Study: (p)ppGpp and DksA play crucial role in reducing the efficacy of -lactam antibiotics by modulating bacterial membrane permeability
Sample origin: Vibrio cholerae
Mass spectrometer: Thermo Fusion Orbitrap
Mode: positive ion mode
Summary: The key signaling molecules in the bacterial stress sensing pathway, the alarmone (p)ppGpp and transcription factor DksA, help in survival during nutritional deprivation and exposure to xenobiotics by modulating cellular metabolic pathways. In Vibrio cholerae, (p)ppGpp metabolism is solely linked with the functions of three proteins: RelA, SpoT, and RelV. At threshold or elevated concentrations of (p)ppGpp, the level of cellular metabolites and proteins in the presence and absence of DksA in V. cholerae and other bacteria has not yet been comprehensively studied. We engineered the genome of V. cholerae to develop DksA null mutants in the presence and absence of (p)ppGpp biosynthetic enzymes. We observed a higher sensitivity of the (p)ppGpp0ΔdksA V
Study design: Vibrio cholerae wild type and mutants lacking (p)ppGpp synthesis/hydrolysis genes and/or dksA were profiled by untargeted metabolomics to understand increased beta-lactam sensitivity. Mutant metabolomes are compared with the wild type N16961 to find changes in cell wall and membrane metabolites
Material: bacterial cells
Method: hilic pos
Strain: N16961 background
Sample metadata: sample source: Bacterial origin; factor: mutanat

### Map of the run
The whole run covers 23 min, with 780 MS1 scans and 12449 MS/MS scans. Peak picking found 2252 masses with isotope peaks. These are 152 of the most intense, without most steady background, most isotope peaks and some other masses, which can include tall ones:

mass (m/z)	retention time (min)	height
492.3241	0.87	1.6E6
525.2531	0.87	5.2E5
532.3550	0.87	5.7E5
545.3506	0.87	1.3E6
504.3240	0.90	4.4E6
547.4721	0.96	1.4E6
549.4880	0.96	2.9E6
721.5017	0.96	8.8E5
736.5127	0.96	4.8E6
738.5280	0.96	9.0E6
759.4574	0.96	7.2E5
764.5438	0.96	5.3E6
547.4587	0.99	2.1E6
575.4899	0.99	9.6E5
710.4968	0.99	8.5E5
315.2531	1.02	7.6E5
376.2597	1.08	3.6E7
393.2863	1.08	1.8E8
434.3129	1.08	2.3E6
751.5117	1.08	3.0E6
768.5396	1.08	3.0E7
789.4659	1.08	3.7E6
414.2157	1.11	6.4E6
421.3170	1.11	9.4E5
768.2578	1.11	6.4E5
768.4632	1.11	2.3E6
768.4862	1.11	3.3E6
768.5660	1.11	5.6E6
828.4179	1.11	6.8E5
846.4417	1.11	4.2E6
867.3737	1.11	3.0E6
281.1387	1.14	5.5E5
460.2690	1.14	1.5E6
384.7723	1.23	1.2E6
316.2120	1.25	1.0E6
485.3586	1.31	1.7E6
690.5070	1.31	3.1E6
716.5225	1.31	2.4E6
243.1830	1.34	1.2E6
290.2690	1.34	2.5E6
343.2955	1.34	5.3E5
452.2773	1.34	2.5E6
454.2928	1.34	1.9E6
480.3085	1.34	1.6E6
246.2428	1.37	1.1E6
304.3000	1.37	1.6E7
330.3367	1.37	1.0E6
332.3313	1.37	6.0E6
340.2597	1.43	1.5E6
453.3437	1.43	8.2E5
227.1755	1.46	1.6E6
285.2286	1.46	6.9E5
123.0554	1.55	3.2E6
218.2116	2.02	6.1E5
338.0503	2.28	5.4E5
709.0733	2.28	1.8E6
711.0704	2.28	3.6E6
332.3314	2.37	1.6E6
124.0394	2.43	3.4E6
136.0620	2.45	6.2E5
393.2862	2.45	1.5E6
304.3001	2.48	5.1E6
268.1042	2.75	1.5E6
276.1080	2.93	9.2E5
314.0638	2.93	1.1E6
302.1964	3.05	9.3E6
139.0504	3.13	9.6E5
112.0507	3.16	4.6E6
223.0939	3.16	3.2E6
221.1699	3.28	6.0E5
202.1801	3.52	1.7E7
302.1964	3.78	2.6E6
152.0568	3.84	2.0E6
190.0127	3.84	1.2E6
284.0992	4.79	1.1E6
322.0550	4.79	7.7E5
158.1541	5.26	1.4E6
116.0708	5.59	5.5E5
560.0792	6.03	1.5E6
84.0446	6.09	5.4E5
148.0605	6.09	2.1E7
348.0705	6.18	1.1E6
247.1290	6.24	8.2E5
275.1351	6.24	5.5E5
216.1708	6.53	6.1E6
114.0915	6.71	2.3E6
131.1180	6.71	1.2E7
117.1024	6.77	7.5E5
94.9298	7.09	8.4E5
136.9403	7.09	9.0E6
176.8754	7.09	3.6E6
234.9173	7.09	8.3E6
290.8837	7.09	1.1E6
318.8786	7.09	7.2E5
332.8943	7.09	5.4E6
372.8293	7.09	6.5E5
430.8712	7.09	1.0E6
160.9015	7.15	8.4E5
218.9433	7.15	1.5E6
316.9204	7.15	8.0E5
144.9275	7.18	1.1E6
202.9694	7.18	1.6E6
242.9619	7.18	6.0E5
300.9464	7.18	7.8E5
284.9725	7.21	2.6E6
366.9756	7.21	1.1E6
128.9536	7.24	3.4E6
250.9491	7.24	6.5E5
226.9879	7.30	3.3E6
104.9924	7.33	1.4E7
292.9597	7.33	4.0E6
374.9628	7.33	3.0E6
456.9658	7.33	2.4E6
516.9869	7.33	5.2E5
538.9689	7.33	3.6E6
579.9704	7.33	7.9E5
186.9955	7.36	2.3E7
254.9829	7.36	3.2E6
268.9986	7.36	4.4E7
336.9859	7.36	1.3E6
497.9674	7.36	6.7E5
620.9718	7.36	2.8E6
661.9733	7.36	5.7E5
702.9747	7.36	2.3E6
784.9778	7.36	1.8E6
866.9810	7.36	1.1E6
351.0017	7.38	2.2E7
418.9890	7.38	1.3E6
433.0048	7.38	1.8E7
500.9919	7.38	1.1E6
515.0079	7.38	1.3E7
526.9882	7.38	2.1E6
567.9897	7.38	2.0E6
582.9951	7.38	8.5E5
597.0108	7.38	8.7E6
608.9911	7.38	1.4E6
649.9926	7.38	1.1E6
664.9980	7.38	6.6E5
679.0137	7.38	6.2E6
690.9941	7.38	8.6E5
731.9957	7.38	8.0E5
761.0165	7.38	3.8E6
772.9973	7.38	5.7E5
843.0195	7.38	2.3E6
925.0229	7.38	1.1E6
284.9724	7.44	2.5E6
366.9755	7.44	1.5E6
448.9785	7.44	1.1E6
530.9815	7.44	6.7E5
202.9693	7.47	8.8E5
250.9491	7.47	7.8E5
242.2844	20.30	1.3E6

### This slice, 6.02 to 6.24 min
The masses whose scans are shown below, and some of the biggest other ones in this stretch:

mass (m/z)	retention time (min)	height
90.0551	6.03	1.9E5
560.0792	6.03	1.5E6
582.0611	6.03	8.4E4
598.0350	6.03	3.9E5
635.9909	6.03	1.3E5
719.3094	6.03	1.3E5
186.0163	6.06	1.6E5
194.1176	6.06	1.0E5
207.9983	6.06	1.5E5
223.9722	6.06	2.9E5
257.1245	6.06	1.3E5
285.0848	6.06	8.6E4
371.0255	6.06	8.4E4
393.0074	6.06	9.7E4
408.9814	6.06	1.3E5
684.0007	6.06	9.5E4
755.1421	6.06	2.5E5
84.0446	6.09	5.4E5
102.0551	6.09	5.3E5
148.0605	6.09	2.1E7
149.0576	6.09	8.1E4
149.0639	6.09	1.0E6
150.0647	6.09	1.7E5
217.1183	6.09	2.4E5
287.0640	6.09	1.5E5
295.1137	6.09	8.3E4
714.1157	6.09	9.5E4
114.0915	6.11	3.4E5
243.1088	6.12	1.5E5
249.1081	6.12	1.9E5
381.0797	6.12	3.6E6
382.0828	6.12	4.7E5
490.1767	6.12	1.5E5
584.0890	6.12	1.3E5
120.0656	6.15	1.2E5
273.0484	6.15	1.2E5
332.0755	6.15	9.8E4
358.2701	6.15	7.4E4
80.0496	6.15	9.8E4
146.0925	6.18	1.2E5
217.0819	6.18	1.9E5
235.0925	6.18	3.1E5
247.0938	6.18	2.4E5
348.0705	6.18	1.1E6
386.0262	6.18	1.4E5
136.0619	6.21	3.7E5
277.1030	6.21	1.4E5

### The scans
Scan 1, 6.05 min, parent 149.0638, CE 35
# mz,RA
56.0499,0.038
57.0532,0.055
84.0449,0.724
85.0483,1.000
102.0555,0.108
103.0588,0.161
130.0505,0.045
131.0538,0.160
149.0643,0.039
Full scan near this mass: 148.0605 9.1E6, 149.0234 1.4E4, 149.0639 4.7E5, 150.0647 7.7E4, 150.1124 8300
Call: The ion is C5H10NO4+. What was isolated is the M+1 isotope of that ion.

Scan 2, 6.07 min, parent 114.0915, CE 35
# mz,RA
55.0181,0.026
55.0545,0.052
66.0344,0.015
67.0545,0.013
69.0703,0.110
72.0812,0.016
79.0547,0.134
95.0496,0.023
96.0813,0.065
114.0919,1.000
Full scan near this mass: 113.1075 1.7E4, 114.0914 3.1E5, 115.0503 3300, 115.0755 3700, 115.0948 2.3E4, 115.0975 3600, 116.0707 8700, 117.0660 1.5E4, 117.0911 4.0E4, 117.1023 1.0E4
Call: The ion is C6H12NO+.
Fragment ions:
m/z 114.0919 precursor
m/z 96.0813 C6H10N+ (H2O lost)
m/z 79.0547 C6H7+ (H2O + NH3 lost)
m/z 72.0812 C4H10N+ (C2H2O lost)
m/z 69.0703 C5H9+ (CH3NO lost)
m/z 67.0545 C5H7+ (CH5NO lost)
m/z 66.0344 C4H4N+
m/z 55.0545 C4H7+ (C2H5NO lost)
m/z 55.0181 C3H3O+ (C3H9N lost)

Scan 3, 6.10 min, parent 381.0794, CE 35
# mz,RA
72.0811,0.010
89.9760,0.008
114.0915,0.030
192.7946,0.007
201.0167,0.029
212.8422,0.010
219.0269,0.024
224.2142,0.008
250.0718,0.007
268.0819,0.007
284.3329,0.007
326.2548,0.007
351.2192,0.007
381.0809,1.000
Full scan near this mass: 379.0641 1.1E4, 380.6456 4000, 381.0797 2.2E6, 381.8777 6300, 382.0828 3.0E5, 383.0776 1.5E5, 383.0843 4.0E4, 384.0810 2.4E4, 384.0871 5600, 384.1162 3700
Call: The ion is C15H18NaO10+. A better scan would help confirm this.

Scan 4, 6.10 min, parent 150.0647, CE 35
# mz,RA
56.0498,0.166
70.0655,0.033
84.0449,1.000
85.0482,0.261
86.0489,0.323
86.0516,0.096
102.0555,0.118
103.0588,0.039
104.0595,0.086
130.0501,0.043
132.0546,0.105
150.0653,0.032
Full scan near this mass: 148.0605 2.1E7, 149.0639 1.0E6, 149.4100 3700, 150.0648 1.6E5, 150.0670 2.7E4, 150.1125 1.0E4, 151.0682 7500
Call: Mass differences fit H2O to 132.0546, CH2O2 + H2O to 86.0489.

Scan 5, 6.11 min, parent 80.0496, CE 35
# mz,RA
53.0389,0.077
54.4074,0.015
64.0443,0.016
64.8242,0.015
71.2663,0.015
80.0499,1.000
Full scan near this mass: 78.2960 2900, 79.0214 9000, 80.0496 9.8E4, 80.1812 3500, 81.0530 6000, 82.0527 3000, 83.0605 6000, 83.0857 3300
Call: The ion is C5H6N+. A better scan would help confirm this.
Fragment ions:
m/z 80.0499 precursor
m/z 53.0389 C4H5+ (HCN lost)

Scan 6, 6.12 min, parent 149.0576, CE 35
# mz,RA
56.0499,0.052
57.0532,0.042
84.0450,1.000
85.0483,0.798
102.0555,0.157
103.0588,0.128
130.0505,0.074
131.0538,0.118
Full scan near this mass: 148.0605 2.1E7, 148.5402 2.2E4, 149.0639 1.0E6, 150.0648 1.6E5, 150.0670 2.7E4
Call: No annotation. The spectrum may be mixed.

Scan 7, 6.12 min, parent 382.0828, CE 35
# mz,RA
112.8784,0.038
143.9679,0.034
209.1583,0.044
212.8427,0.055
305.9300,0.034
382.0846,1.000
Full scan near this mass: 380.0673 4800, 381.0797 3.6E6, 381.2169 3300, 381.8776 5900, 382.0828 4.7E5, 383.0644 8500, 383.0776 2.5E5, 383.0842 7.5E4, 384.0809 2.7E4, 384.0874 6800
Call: Best ion formula, uncertain: C15H18NaO10+. What was isolated is the M+1 isotope of that ion.

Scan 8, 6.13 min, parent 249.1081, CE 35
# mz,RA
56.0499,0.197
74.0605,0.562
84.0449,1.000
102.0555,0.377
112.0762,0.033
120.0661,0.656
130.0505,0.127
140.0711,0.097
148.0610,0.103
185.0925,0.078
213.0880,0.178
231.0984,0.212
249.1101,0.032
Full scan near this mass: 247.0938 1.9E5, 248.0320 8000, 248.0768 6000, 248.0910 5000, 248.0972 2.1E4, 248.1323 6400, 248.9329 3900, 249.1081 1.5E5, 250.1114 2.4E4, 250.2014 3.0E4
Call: [M+H]+ of C9H16N2O6, probably gamma-glutamylthreonine, CC(O)C(NC(=O)CCC(N)C(=O)O)C(=O)O. Class: Carboxylic acids and derivatives.
Possible structures for C9H16N2O6 [M+H]+ (probability):
gamma-glutamylthreonine, CC(O)C(NC(=O)CCC(N)C(=O)O)C(=O)O, p=0.76
none of these, p=0.24
Fragment ions:
m/z 249.1101 precursor
m/z 231.0984 C9H15N2O5+ (H2O lost)
m/z 213.0880 C9H13N2O4+ (2 H2O lost)
m/z 185.0925 C8H13N2O3+ (CH2O2 + H2O lost)
m/z 148.0610 C5H10NO4+
m/z 140.0711 C7H10NO2+
m/z 130.0505 C5H8NO3+
m/z 120.0661 C4H10NO3+
m/z 102.0555 C4H8NO2+
m/z 84.0449 C4H6NO+
m/z 74.0605 C3H8NO+
m/z 56.0499 C3H6N+

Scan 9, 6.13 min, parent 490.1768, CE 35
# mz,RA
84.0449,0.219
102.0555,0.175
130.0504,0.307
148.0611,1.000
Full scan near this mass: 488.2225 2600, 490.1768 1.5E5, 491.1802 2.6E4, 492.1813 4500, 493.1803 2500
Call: Probably not a sample metabolite as such: magnesium adduct ion, MgC17H30N4O11+.

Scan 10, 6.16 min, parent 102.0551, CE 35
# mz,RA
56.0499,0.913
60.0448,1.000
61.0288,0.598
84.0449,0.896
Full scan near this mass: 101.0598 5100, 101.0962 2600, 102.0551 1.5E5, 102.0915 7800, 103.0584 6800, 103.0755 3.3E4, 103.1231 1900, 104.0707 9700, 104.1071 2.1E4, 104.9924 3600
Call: The ion is C4H8NO2+. Possibly formed in the source.
Fragment ions:
m/z 84.0449 C4H6NO+ (H2O lost)
m/z 61.0288 C2H5O2+ (C2H3N lost)
m/z 60.0448 C2H6NO+ (C2H2O lost)
m/z 56.0499 C3H6N+ (CH2O2 lost)

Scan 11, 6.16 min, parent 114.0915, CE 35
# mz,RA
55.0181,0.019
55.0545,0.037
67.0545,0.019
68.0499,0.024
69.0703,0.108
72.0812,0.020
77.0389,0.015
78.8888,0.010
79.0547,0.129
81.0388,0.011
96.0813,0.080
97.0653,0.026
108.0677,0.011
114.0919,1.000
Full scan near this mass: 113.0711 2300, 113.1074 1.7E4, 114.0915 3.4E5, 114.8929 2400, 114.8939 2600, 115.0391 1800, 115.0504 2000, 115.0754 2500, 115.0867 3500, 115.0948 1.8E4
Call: The ion is C6H12NO+.
Fragment ions:
m/z 114.0919 precursor
m/z 97.0653 C6H9O+ (NH3 lost)
m/z 96.0813 C6H10N+ (H2O lost)
m/z 79.0547 C6H7+ (H2O + NH3 lost)
m/z 72.0812 C4H10N+ (C2H2O lost)
m/z 69.0703 C5H9+ (CH3NO lost)
m/z 68.0499 C4H6N+ (C2H6O lost)
m/z 67.0545 C5H7+ (CH5NO lost)
m/z 55.0545 C4H7+ (C2H5NO lost)
m/z 55.0181 C3H3O+ (C3H9N lost)

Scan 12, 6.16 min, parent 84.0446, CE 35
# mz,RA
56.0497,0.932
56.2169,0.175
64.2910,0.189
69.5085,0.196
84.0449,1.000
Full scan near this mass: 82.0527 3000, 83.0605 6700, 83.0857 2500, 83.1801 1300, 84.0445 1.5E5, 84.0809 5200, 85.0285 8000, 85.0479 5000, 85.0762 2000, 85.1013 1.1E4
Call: Elutes with scan 10, which has this ion among its fragments, so it may be a piece formed before the scan. Going by this scan only: The ion is C4H6NO+. Possibly formed in the source.
Fragment ions:
m/z 84.0449 precursor
m/z 56.0497 C3H6N+ (CO lost)

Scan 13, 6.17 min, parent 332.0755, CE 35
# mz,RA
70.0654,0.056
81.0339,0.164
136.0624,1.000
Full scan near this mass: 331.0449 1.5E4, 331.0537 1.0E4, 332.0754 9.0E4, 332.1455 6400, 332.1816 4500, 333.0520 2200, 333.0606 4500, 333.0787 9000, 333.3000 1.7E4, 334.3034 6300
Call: [M+H]+ of C10H14N5O6P, probably Deoxyadenosine monophosphate, Nc1ncnc2c1ncn2C1CC(O)C(COP(=O)(O)O)O1.
Possible structures for C10H14N5O6P [M+H]+ (probability):
Deoxyadenosine monophosphate, Nc1ncnc2c1ncn2C1CC(O)C(COP(=O)(O)O)O1, p=0.88
none of these, p=0.12
Fragment ions:
m/z 136.0624 C5H6N5+ protonated adenine
m/z 81.0339 C5H5O+
m/z 70.0654 C4H8N+

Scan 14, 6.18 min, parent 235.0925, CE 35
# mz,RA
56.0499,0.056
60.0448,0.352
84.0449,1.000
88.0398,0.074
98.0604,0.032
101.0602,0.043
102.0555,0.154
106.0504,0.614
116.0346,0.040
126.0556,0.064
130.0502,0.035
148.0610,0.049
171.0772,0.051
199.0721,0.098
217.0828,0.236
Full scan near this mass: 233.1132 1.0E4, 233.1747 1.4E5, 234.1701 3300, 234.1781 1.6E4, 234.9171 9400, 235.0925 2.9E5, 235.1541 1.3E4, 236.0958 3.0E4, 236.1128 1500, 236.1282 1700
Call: [M+H]+ of C8H14N2O6; a weak lead is H-glu-ser-oh, NC(CCC(=O)O)C(=O)NC(CO)C(=O)O or something close to it. Class: Carboxylic acids and derivatives.
Fragment ions:
m/z 217.0828 C8H13N2O5+ (H2O lost)
m/z 199.0721 C8H11N2O4+ (2 H2O lost)
m/z 171.0772 C7H11N2O3+ (CH2O2 + H2O lost)
m/z 148.0610 C5H10NO4+ (C3H5NO2 lost)
m/z 126.0556 C6H8NO2+
m/z 106.0504 C3H8NO3+
m/z 102.0555 C4H8NO2+
m/z 101.0602 C5H9O2+
m/z 88.0398 C3H6NO2+
m/z 84.0449 C4H6NO+
m/z 60.0448 C2H6NO+
m/z 56.0499 C3H6N+

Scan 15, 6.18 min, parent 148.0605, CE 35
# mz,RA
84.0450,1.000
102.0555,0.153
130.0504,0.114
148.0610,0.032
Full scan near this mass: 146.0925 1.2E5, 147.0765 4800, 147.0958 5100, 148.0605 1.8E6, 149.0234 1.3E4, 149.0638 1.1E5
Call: Level 2: glutamic acid | C5H9NO4 | [M+H]+ | NC(CCC(=O)O)C(=O)O.
Fragment ions:
m/z 148.0610 precursor
m/z 130.0504 C5H8NO3+ (H2O lost)
m/z 102.0555 C4H8NO2+ (CH2O2 lost)
m/z 84.0450 C4H6NO+ (CH2O2 + H2O lost)

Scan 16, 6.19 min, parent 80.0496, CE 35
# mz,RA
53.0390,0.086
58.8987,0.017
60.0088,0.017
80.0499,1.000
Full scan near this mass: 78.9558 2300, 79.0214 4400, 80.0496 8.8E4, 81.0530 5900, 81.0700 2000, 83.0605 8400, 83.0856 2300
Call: The ion is C5H6N+.
Fragment ions:
m/z 80.0499 precursor
m/z 53.0390 C4H5+ (HCN lost)

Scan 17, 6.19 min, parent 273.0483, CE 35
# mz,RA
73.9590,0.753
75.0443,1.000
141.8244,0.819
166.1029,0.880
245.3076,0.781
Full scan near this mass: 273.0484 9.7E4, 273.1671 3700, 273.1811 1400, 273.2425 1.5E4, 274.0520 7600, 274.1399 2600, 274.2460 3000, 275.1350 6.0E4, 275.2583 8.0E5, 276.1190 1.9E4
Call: Comes out with scan 14, and the two masses fit one molecule, C8H14N2O6, as [M+H]+ there and [M+K]+ here. The ion is then C8H14KN2O6+.

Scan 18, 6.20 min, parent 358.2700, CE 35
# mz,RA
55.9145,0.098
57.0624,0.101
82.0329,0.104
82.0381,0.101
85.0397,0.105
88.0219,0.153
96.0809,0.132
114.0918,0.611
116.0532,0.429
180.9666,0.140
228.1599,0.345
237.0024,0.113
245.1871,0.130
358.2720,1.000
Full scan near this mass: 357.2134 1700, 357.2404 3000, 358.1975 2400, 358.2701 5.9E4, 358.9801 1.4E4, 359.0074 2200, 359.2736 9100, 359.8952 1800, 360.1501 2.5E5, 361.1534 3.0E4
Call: Best ion formula, uncertain: C18H36N3O4+.
Fragment ions:
m/z 358.2720 precursor
m/z 245.1871 C12H25N2O3+
m/z 228.1599 C12H22NO3+
m/z 114.0918 C6H12NO+
m/z 96.0809 C6H10N+
m/z 85.0397 C3H5N2O+

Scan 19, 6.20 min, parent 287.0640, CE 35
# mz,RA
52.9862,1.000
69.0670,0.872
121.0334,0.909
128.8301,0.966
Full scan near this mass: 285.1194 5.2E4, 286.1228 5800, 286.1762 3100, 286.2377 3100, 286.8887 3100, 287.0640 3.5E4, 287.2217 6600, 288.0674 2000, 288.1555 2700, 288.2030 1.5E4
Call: Elutes with scan 8, and together they fit one molecule, C9H16N2O6, as [M+H]+ there and [M+K]+ here. The ion is then C9H16KN2O6+.

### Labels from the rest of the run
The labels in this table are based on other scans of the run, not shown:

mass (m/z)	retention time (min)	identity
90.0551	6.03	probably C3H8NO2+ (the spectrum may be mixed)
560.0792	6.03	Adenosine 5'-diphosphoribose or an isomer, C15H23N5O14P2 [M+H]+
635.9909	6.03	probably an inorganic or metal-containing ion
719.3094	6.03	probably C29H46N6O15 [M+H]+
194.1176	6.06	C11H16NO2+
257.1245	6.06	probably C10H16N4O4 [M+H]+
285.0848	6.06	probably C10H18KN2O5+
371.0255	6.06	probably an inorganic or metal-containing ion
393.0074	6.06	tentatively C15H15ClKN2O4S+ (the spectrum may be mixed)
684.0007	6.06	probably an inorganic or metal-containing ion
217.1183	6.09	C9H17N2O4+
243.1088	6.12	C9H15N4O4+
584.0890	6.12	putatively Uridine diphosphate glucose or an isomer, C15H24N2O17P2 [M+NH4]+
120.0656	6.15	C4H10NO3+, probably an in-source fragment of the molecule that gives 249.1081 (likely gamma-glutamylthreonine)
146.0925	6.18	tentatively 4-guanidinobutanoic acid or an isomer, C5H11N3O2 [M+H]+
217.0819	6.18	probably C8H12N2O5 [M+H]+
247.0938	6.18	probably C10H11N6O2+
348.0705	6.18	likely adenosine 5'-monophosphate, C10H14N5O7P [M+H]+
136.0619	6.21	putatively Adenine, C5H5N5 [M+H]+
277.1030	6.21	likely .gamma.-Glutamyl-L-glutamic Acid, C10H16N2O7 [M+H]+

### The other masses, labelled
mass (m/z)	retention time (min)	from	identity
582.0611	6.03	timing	probably [M+Na]+ of the molecule that gives 560.0792 (Adenosine 5'-diphosphoribose or an isomer)
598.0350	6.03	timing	probably [M+K]+ of the molecule that gives 560.0792 (Adenosine 5'-diphosphoribose or an isomer)
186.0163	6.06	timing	probably [M+K]+ of the molecule that gives 148.0605 (putatively glutamic acid)
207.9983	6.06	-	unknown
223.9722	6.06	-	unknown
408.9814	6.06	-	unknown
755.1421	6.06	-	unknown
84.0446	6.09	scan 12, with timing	C4H6NO+, probably an in-source fragment of the molecule that gives 148.0605 (putatively glutamic acid)
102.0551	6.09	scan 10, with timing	C4H8NO2+, probably an in-source fragment of the molecule that gives 148.0605 (putatively glutamic acid)
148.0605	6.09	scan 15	putatively glutamic acid, C5H9NO4 [M+H]+
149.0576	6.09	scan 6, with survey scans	probably an isotope peak of 148.0605
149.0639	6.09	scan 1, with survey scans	probably an isotope peak of 148.0605
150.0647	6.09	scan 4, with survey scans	probably an isotope peak of 148.0605
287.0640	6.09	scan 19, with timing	probably [M+K]+ of the molecule that gives 249.1081 (likely gamma-glutamylthreonine)
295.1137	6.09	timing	probably [2M+H]+ of the molecule that gives 148.0605 (putatively glutamic acid)
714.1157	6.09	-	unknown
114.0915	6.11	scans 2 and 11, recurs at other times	C6H12NO+ (perhaps background, or a peak's tail)
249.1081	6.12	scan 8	likely gamma-glutamylthreonine, C9H16N2O6 [M+H]+
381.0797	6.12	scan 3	probably C15H18NaO10+
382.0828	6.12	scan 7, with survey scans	probably an isotope peak of 381.0797
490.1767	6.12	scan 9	probably a magnesium adduct ion
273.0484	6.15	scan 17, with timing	probably [M+K]+ of the molecule that gives 235.0925 (tentatively H-glu-ser-oh or an isomer)
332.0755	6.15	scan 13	likely Deoxyadenosine monophosphate, C10H14N5O6P [M+H]+
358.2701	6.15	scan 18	tentatively C18H36N3O4+
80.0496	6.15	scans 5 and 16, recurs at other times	probably C5H6N+ (perhaps background, or a peak's tail)
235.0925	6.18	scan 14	tentatively H-glu-ser-oh or an isomer, C8H14N2O6 [M+H]+
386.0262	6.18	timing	probably [M+K]+ of the molecule that gives 348.0705 (likely adenosine 5'-monophosphate)

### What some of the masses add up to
- At 6.03 min, 3 masses probably come from one molecule, Adenosine 5'-diphosphoribose or an isomer (C15H23N5O14P2): 560.0792 [M+H]+, 582.0611 [M+Na]+ and 598.0350 [M+K]+.
- At 6.09 min, 5 masses probably come from one molecule, putatively glutamic acid (C5H9NO4): 148.0605 [M+H]+, 186.0163 [M+K]+, 295.1137 [2M+H]+, 84.0446 fragment and 102.0551 fragment.
- At 6.12 min, 3 masses probably come from one molecule, likely gamma-glutamylthreonine (C9H16N2O6): 249.1081 [M+H]+, 287.0640 [M+K]+ and 120.0656 fragment.
- At 6.18 min, 2 masses probably come from one molecule, likely adenosine 5'-monophosphate (C10H14N5O7P): 348.0705 [M+H]+ and 386.0262 [M+K]+.
- At 6.18 min, 2 masses probably come from one molecule, tentatively H-glu-ser-oh or an isomer (C8H14N2O6): 235.0925 [M+H]+ and 273.0484 [M+K]+.